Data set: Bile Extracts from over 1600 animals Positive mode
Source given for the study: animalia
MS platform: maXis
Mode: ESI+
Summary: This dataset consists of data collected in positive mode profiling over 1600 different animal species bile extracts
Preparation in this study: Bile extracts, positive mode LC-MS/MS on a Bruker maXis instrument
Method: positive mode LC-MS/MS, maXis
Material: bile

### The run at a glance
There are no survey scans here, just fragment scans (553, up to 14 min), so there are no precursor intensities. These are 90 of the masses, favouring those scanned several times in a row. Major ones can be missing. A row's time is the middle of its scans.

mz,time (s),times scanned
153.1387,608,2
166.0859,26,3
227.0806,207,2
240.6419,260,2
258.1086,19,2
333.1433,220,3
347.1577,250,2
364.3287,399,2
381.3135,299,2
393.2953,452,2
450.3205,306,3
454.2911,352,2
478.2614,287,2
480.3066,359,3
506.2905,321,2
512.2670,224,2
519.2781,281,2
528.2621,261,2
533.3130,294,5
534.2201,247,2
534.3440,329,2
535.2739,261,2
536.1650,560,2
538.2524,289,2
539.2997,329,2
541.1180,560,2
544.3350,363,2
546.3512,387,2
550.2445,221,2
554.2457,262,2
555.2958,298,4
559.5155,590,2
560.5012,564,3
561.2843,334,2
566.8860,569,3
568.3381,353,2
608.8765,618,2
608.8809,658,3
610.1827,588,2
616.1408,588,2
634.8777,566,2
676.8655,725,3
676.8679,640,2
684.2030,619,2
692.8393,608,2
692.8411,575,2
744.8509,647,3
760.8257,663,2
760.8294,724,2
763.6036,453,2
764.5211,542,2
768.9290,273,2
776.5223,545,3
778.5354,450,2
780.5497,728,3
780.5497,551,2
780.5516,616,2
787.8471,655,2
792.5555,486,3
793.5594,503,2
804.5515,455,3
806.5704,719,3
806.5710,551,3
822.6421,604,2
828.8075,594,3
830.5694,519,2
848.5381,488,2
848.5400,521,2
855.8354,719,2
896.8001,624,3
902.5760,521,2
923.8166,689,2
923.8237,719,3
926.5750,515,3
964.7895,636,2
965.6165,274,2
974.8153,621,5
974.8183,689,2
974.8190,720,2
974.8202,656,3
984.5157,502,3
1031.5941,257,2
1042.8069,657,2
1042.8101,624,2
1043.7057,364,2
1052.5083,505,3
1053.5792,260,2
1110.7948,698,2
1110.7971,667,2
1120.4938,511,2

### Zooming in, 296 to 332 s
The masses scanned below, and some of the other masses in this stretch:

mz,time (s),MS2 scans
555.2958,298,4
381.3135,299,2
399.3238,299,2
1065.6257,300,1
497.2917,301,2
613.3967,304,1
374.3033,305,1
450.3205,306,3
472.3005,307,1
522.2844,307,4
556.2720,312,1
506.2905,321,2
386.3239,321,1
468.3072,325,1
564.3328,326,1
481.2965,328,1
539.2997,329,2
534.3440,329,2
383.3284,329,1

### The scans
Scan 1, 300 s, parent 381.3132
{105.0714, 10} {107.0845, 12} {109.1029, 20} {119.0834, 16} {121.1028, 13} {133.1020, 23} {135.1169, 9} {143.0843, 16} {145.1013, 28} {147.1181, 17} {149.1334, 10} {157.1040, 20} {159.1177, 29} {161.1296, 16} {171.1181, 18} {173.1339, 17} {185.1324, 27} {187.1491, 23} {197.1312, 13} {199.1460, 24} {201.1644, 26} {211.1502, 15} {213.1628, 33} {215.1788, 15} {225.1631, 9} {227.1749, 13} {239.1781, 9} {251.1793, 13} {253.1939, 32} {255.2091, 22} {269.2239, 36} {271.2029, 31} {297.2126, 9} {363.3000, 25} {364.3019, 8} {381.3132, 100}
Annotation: Composition C27H41O+; not identified further. Possibly formed in the source. Estimated probability 0.92.
Peak assignments: 381.3132 C27H41O+ precursor; 363.3000 C27H39+; 271.2029 C19H27O+; 269.2239 C20H29+; 255.2091 C19H27+; 253.1939 C19H25+; 251.1793 C19H23+; 239.1781 C18H23+; 225.1631 C17H21+; 215.1788 C16H23+; 213.1628 C16H21+; 211.1502 C16H19+; 201.1644 C15H21+; 199.1460 C15H19+; 197.1312 C15H17+; 187.1491 C14H19+; 185.1324 C14H17+; 173.1339 C13H17+; 171.1181 C13H15+; 159.1177 C12H15+; 149.1334 C11H17+; 147.1181 C11H15+; 145.1013 C11H13+; 143.0843 C11H11+; 135.1169 C10H15+; 133.1020 C10H13+; 121.1028 C9H13+; 107.0845 C8H11+; 105.0714 C8H9+

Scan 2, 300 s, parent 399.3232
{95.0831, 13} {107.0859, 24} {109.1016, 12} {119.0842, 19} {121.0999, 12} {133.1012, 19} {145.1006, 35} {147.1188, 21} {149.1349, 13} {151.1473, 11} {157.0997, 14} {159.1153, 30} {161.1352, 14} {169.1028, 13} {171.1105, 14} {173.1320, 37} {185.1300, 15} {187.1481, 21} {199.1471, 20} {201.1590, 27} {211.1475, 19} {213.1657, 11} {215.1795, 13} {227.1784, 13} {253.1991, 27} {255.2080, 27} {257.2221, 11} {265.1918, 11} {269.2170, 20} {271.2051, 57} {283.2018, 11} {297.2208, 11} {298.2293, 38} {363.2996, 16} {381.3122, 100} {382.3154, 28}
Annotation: Composition C27H43O2+; not identified further. Estimated probability 1.00. Class: Steroids and steroid derivatives.
Peak assignments: 381.3122 C27H41O+; 297.2208 C21H29O+; 271.2051 C19H27O+; 255.2080 C19H27+; 227.1784 C17H23+; 215.1795 C16H23+; 213.1657 C16H21+; 211.1475 C16H19+; 199.1471 C15H19+; 187.1481 C14H19+; 173.1320 C13H17+; 159.1153 C12H15+; 157.0997 C12H13+; 151.1473 C11H19+; 145.1006 C11H13+; 133.1012 C10H13+; 121.0999 C9H13+; 119.0842 C9H11+; 109.1016 C8H13+; 107.0859 C8H11+

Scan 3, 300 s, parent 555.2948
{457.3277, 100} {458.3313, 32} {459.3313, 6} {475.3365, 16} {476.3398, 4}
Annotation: Likely formula C27H48O8S ([M+Na]+, ion C27H48NaO8S+). Estimated probability 0.96. Class: Steroids and steroid derivatives.
Chance of each structure for C27H48O8S [M+Na]+: CC(CO)C(CCC(C)C1CCC2C3C(O)CC4CC(O)CCC4(C)C3CC(O)C12C)OS(=O)(=O)O (in silico): 7%; CC(CCCC(CO)CO)C1CCC2C3C(O)CC4CC(OS(=O)(=O)O)CCC4(C)C3CC(O)C12C: 3%; none of these: 90%
Peak assignments: 475.3365 C27H48NaO5+; 457.3277 C27H46NaO4+

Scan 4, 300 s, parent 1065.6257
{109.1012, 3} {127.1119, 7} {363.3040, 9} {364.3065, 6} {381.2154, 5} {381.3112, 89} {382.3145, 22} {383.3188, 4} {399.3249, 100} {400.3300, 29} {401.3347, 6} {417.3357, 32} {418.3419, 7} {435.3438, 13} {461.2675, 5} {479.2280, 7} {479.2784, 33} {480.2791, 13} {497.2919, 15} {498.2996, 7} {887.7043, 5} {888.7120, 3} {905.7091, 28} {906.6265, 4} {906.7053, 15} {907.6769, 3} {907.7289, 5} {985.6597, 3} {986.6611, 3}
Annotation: Tentative composition C54H97O16S2+. Estimated probability 0.65.
Peak assignments: 435.3438 C27H47O4+; 381.3112 C27H41O+; 127.1119 C8H15O+

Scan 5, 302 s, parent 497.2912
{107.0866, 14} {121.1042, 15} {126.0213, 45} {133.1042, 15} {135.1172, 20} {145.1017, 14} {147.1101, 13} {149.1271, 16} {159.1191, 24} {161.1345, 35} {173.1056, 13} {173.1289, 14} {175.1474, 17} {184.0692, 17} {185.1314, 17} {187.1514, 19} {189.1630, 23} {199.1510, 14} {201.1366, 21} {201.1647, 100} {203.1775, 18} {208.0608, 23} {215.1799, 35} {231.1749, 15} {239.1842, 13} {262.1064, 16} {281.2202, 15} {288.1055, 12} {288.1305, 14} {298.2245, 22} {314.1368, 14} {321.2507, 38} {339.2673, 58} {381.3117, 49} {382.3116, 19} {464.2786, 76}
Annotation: Composition C27H45O6S+; not identified further. Much of the strong signal is not assigned to this ion.

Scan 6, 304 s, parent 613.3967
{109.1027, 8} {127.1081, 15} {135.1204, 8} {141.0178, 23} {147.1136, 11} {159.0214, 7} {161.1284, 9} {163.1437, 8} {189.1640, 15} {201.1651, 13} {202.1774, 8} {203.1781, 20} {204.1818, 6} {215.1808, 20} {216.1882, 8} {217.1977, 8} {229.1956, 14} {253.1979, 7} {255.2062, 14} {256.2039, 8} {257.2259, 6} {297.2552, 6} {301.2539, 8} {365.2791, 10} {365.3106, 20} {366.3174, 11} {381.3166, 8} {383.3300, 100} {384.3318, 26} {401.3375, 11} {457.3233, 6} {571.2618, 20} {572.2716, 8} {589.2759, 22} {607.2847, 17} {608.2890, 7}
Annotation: Likely formula C33H56O10 ([M+H]+, ion C33H57O10+). Estimated probability 0.86. Class: Steroids and steroid derivatives. This scan alone may not settle the call.
Peak assignments: 401.3375 C27H45O2+; 383.3300 C27H43O+; 301.2539 C21H33O+; 297.2552 C22H33+; 257.2259 C19H29+; 229.1956 C17H25+; 215.1808 C16H23+; 203.1781 C15H23+; 201.1651 C15H21+; 189.1640 C14H21+; 141.0178 C6H5O4+; 109.1027 C8H13+

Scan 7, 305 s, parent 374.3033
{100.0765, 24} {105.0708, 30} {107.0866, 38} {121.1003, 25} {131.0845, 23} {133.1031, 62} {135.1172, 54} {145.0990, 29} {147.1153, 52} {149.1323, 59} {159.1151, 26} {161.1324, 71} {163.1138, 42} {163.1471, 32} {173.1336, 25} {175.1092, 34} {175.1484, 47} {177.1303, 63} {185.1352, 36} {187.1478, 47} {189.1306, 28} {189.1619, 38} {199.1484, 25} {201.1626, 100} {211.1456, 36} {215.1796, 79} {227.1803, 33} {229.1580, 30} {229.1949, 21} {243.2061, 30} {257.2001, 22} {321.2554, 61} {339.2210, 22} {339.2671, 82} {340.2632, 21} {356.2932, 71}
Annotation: Level 3: related to the [M+H-H2O]+ ion of glycodeoxycholic acid, CC(CCC(=O)NCC(=O)O)C1CCC2C3CCC4CC(O)CCC4(C)C3CC(O)C12C, with -C2H2O2 (-58.0055 Da). Ion formula C24H40NO2+. Treat the relationship as a lead only.
Peak assignments: 356.2932 C24H38NO+; 339.2671 C24H35O+; 321.2554 C24H33+; 229.1949 C17H25+; 229.1580 C16H21O+; 227.1803 C17H23+; 215.1796 C16H23+; 201.1626 C15H21+; 199.1484 C15H19+; 189.1619 C14H21+; 187.1478 C14H19+; 175.1484 C13H19+; 173.1336 C13H17+; 161.1324 C12H17+; 159.1151 C12H15+; 149.1323 C11H17+; 147.1153 C11H15+; 135.1172 C10H15+; 121.1003 C9H13+; 107.0866 C8H11+; 100.0765 C5H10NO+

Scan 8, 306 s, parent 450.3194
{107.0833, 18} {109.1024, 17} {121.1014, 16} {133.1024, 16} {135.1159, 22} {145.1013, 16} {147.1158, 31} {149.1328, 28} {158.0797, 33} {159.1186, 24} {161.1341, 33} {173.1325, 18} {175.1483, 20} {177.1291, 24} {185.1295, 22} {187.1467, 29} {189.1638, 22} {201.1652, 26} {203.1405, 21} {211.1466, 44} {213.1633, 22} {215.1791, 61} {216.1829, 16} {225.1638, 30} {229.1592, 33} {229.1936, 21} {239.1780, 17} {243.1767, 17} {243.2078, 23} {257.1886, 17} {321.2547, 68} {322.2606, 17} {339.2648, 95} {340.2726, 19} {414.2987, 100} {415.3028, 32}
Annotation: [M+H]+ of C26H43NO5, probably Glycoursodeoxycholic acid, CC(CCC(=O)NCC(=O)O)C1CCC2C3C(O)CC4CC(O)CCC4(C)C3CCC12C. Estimated probability 0.82. Class: Steroids and steroid derivatives.
Chance of each structure for C26H43NO5 [M+H]+: Glycoursodeoxycholic acid, CC(CCC(=O)NCC(=O)O)C1CCC2C3C(O)CC4CC(O)CCC4(C)C3CCC12C: 82%; glycodeoxycholic acid, CC(CCC(=O)NCC(=O)O)C1CCC2C3CCC4CC(O)CCC4(C)C3CC(O)C12C: 3%; none of these: 15%
Peak assignments: 414.2987 C26H40NO3+; 339.2648 C24H35O+; 321.2547 C24H33+; 257.1886 C18H25O+; 243.2078 C18H27+; 243.1767 C17H23O+; 239.1780 C18H23+; 229.1936 C17H25+; 229.1592 C16H21O+; 225.1638 C17H21+; 215.1791 C16H23+; 213.1633 C16H21+; 211.1466 C16H19+; 203.1405 C14H19O+; 201.1652 C15H21+; 189.1638 C14H21+; 187.1467 C14H19+; 177.1291 C12H17O+; 175.1483 C13H19+; 173.1325 C13H17+; 158.0797 C7H12NO3+ (*C(C)CCC(=O)NCC(=O)O); 149.1328 C11H17+; 147.1158 C11H15+; 145.1013 C11H13+; 135.1159 C10H15+; 133.1024 C10H13+; 121.1014 C9H13+; 109.1024 C8H13+

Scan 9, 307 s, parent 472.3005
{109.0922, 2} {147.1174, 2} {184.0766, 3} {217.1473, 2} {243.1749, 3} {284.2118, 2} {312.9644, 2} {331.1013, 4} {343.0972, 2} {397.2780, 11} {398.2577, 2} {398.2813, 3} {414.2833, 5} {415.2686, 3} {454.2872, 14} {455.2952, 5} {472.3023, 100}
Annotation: Comes out with scan 8, and the two masses fit one molecule, C26H43NO5, as [M+H]+ there and [M+Na]+ here. From this scan alone: Tentatively glycodeoxycholic acid, CC(CCC(=O)NCC(=O)O)C1CCC2C3CCC4CC(O)CCC4(C)C3CC(O)C12C or a related isomer (C26H43NO5, [M+Na]+). Estimated probability 0.58. Class: Steroids and steroid derivatives.
Chance of each structure for C26H43NO5 [M+Na]+: glycodeoxycholic acid, CC(CCC(=O)NCC(=O)O)C1CCC2C3CCC4CC(O)CCC4(C)C3CC(O)C12C: 34%; none of these: 66%
Peak assignments: 472.3023 C26H43NNaO5+ precursor; 454.2872 C26H41NNaO4+; 243.1749 C17H23O+; 184.0766 C12H10NO+; 147.1174 C11H15+

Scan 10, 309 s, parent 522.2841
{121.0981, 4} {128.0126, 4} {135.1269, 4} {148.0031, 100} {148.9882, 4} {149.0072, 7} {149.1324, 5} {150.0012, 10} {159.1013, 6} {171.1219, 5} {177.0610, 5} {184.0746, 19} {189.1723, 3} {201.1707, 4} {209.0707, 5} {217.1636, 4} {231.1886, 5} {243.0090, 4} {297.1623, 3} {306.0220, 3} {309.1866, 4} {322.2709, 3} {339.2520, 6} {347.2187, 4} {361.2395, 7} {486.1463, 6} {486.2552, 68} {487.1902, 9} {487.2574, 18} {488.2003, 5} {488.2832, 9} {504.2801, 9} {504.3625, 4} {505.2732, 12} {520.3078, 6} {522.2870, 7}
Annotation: Likely formula C26H45NO6S ([M+Na]+, ion C26H45NNaO6S+). Estimated probability 0.90. Class: Steroids and steroid derivatives.
Chance of each structure for C26H45NO6S [M+Na]+: Taurodeoxycholic acid, CC(CCC(=O)NCCS(=O)(=O)O)C1CCC2C3CCC4CC(O)CCC4(C)C3CC(O)C12C: 11%; CC(CCC(=O)NCCS(=O)(=O)O)C1CCC2C1C(C)CC1C2C(O)CC2CC(O)CCC21C: 4%; none of these: 85%
Peak assignments: 522.2870 C26H45NNaO6S+ precursor; 504.2801 C26H43NNaO5S+; 171.1219 C10H19S+; 159.1013 C8H15O3+; 149.1324 C11H17+

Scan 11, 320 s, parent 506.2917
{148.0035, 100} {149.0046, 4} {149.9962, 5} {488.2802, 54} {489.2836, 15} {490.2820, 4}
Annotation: Likely formula C26H45NO5S ([M+Na]+, ion C26H45NNaO5S+). Estimated probability 1.00. Class: Steroids and steroid derivatives.
Chance of each structure for C26H45NO5S [M+Na]+: CC(CCC(=O)NCCS(=O)(=O)O)C1CCC2C3C(O)CC4CCCCC4(C)C3CCC12C: 8%; CC(CCC(=O)NCCS(=O)(=O)O)C1CCC2C3CCC4CC(O)CCC4(C)C3CC(C)C12: 4%; none of these: 88%
Peak assignments: 488.2802 C26H43NNaO4S+

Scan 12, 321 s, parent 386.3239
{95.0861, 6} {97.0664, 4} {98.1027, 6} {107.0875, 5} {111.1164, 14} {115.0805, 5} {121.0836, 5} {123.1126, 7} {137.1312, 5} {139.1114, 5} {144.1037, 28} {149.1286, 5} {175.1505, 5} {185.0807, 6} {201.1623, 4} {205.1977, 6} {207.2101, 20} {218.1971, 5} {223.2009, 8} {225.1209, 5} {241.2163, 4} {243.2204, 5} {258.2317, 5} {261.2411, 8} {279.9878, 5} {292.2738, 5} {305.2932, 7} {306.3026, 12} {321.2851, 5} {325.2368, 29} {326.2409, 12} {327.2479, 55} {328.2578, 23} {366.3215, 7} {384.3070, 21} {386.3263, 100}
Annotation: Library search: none. Formula: undetermined. Losses from the precursor: C3H9N to 327.2479. By mass alone: 111.1164 C8H15+, 97.0664 C6H9O+, 95.0861 C7H11+.

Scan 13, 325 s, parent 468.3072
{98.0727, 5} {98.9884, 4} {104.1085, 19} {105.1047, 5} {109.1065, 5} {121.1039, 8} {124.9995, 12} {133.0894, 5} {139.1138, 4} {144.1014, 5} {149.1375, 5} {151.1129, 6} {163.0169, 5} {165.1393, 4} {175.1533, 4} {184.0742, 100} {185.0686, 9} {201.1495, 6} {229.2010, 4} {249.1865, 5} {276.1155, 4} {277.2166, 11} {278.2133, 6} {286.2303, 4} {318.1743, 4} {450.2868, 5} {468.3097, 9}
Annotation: Tentative composition C22H47NO7P+. Estimated probability 0.90. Class: Glycerophospholipids. This scan alone may not settle the call.
Peak assignments: 468.3097 C22H47NO7P+ precursor; 249.1865 C16H25O2+; 201.1495 C11H21O3+; 151.1129 C10H15O+; 144.1014 C7H14NO2+; 124.9995 C2H6O4P+; 104.1085 C5H14NO+

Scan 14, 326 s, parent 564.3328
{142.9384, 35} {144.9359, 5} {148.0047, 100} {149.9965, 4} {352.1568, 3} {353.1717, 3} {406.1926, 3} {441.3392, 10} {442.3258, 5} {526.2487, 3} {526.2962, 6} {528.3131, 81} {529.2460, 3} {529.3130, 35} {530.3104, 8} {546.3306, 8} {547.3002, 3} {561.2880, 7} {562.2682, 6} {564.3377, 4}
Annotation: Likely formula C29H51NO6S ([M+Na]+, ion C29H51NNaO6S+). Estimated probability 0.96. Class: Steroids and steroid derivatives.
Chance of each structure for C29H51NO6S [M+Na]+: 3alpha,7alpha-dihydroxy-5beta-cholestan-26-oyl taurine, CC(CCCC(C)C1CCC2C3C(O)CC4CC(O)CCC4(C)C3CCC12C)C(=O)NCCS(=O)(=O)O: 10%; CC(C)OC1CCC2(C)C(C1)CC(O)C1C2CCC2(C)C(C(C)CCC(=O)NCCS(=O)(=O)O)CCC12: 3%; none of these: 87%
Peak assignments: 564.3377 C29H51NNaO6S+ precursor; 149.9965 C5H5NNaOS+

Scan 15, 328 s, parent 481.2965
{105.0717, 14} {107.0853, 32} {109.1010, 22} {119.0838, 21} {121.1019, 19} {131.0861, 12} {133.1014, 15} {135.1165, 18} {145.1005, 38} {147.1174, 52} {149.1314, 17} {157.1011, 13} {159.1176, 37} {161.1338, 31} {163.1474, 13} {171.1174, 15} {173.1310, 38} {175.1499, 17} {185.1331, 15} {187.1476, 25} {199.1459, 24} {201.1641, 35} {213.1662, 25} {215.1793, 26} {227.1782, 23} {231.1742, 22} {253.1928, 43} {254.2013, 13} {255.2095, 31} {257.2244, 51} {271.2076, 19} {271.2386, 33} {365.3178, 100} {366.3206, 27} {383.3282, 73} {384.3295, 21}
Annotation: Likely formula C27H48O7S ([M+H-2H2O]+, ion C27H45O5S+). Estimated probability 0.82. Class: Steroids and steroid derivatives.
Peak assignments: 383.3282 C27H43O+; 271.2386 C20H31+; 257.2244 C19H29+; 255.2095 C19H27+; 253.1928 C19H25+; 231.1742 C16H23O+; 227.1782 C17H23+; 215.1793 C16H23+; 213.1662 C13H25S+; 201.1641 C15H21+; 199.1459 C15H19+; 187.1476 C14H19+; 185.1331 C14H17+; 175.1499 C10H23S+; 173.1310 C13H17+; 171.1174 C13H15+; 163.1474 C12H19+; 159.1176 C12H15+; 157.1011 C12H13+; 149.1314 C11H17+; 147.1174 C11H15+; 145.1005 C11H13+; 135.1165 C10H15+; 133.1014 C10H13+; 131.0861 C10H11+; 121.1019 C9H13+; 119.0838 C9H11+; 109.1010 C8H13+; 107.0853 C8H11+; 105.0717 C5H13S+

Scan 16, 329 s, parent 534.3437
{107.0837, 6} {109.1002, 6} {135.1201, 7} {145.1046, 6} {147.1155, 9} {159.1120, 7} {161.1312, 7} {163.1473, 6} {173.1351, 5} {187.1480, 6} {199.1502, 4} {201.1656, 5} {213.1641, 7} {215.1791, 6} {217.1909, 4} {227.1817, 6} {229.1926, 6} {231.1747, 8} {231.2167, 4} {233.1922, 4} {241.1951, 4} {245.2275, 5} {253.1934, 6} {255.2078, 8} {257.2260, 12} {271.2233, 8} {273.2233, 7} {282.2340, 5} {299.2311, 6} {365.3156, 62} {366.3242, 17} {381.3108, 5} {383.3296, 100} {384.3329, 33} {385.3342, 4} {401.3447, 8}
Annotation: Likely formula C27H48O7S ([M+NH4]+, ion C27H52NO7S+). This scan alone may not settle the call. Estimated probability 0.71.
Peak assignments: 401.3447 C24H49O2S+; 383.3296 C24H47OS+; 271.2233 C16H31O3+; 257.2260 C19H29+; 255.2078 C19H27+; 253.1934 C19H25+; 229.1926 C17H25+; 227.1817 C14H27S+; 215.1791 C16H23+; 213.1641 C16H21+; 199.1502 C12H23S+; 187.1480 C14H19+; 173.1351 C10H21S+; 163.1473 C12H19+; 161.1312 C12H17+; 147.1155 C11H15+; 145.1046 C8H17S+; 109.1002 C8H13+; 107.0837 C8H11+

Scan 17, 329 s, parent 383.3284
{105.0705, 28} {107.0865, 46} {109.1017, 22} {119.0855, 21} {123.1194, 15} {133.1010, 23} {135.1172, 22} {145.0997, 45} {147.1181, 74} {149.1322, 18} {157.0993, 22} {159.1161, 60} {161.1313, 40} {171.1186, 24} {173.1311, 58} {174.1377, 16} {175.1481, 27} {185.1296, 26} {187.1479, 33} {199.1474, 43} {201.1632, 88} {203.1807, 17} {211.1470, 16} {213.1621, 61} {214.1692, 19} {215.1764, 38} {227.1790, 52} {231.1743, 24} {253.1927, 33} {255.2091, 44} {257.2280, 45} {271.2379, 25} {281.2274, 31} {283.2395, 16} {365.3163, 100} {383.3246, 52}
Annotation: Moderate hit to zymosterone, CC(C)=CCCC(C)C1CCC2C3=C(CCC21C)C1(C)CCC(=O)CC1CC3; C27H42O as [M+H]+. The formula is firmer than the structure. Belongs to Lipids and lipid-like molecules > Steroids and steroid derivatives.
Peak assignments: 365.3163 C27H41+; 283.2395 C21H31+; 281.2274 C21H29+; 255.2091 C19H27+; 253.1927 C19H25+; 213.1621 C16H21+; 211.1470 C16H19+; 203.1807 C15H23+; 201.1632 C15H21+; 199.1474 C15H19+; 187.1479 C14H19+; 175.1481 C13H19+; 173.1311 C13H17+; 161.1313 C12H17+; 159.1161 C12H15+; 157.0993 C12H13+; 149.1322 C11H17+; 147.1181 C11H15+; 145.0997 C11H13+; 135.1172 C10H15+; 133.1010 C10H13+; 119.0855 C9H11+; 109.1017 C8H13+; 107.0865 C8H11+; 105.0705 C8H9+

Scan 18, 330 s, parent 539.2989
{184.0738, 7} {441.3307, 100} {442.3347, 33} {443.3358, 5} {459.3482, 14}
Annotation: Appears at about the same time as scan 16, and together they fit one molecule, C27H48O7S, as [M+NH4]+ there and [M+Na]+ here. That would make the ion C27H48NaO7S+.
Peak assignments: 459.3482 C27H48NaO4+; 441.3307 C27H46NaO3+

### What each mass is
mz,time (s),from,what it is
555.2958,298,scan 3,probably C27H48O8S [M+Na]+
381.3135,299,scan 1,probably C27H41O+
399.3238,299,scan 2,C27H43O2+
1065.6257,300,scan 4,tentatively C54H97O16S2+
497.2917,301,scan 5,probably C27H45O6S+ (the spectrum may be mixed)
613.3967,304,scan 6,probably C33H56O10 [M+H]+
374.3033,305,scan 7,C24H40NO2+
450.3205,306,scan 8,"likely Glycoursodeoxycholic acid, C26H43NO5 [M+H]+"
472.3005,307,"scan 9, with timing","tentatively glycodeoxycholic acid or an isomer, C26H43NO5 [M+Na]+, though it may just be [M+Na]+ of the molecule that gives 450.3205 (likely Glycoursodeoxycholic acid)"
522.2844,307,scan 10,probably C26H45NO6S [M+Na]+
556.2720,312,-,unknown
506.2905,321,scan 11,probably C26H45NO5S [M+Na]+
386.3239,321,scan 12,unknown
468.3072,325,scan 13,tentatively C22H47NO7P+
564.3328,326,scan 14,probably C29H51NO6S [M+Na]+
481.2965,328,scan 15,probably C27H48O7S [M+H-2H2O]+
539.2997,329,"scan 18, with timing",probably [M+Na]+ of the molecule that gives 534.3440 (C27H48O7S)
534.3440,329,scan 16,probably C27H48O7S [M+NH4]+
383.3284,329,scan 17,"tentatively zymosterone or an isomer, C27H42O [M+H]+"

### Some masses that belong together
- At 329 s, 2 masses probably come from one molecule, C27H48O7S: 534.3440 [M+NH4]+ and 539.2997 [M+Na]+.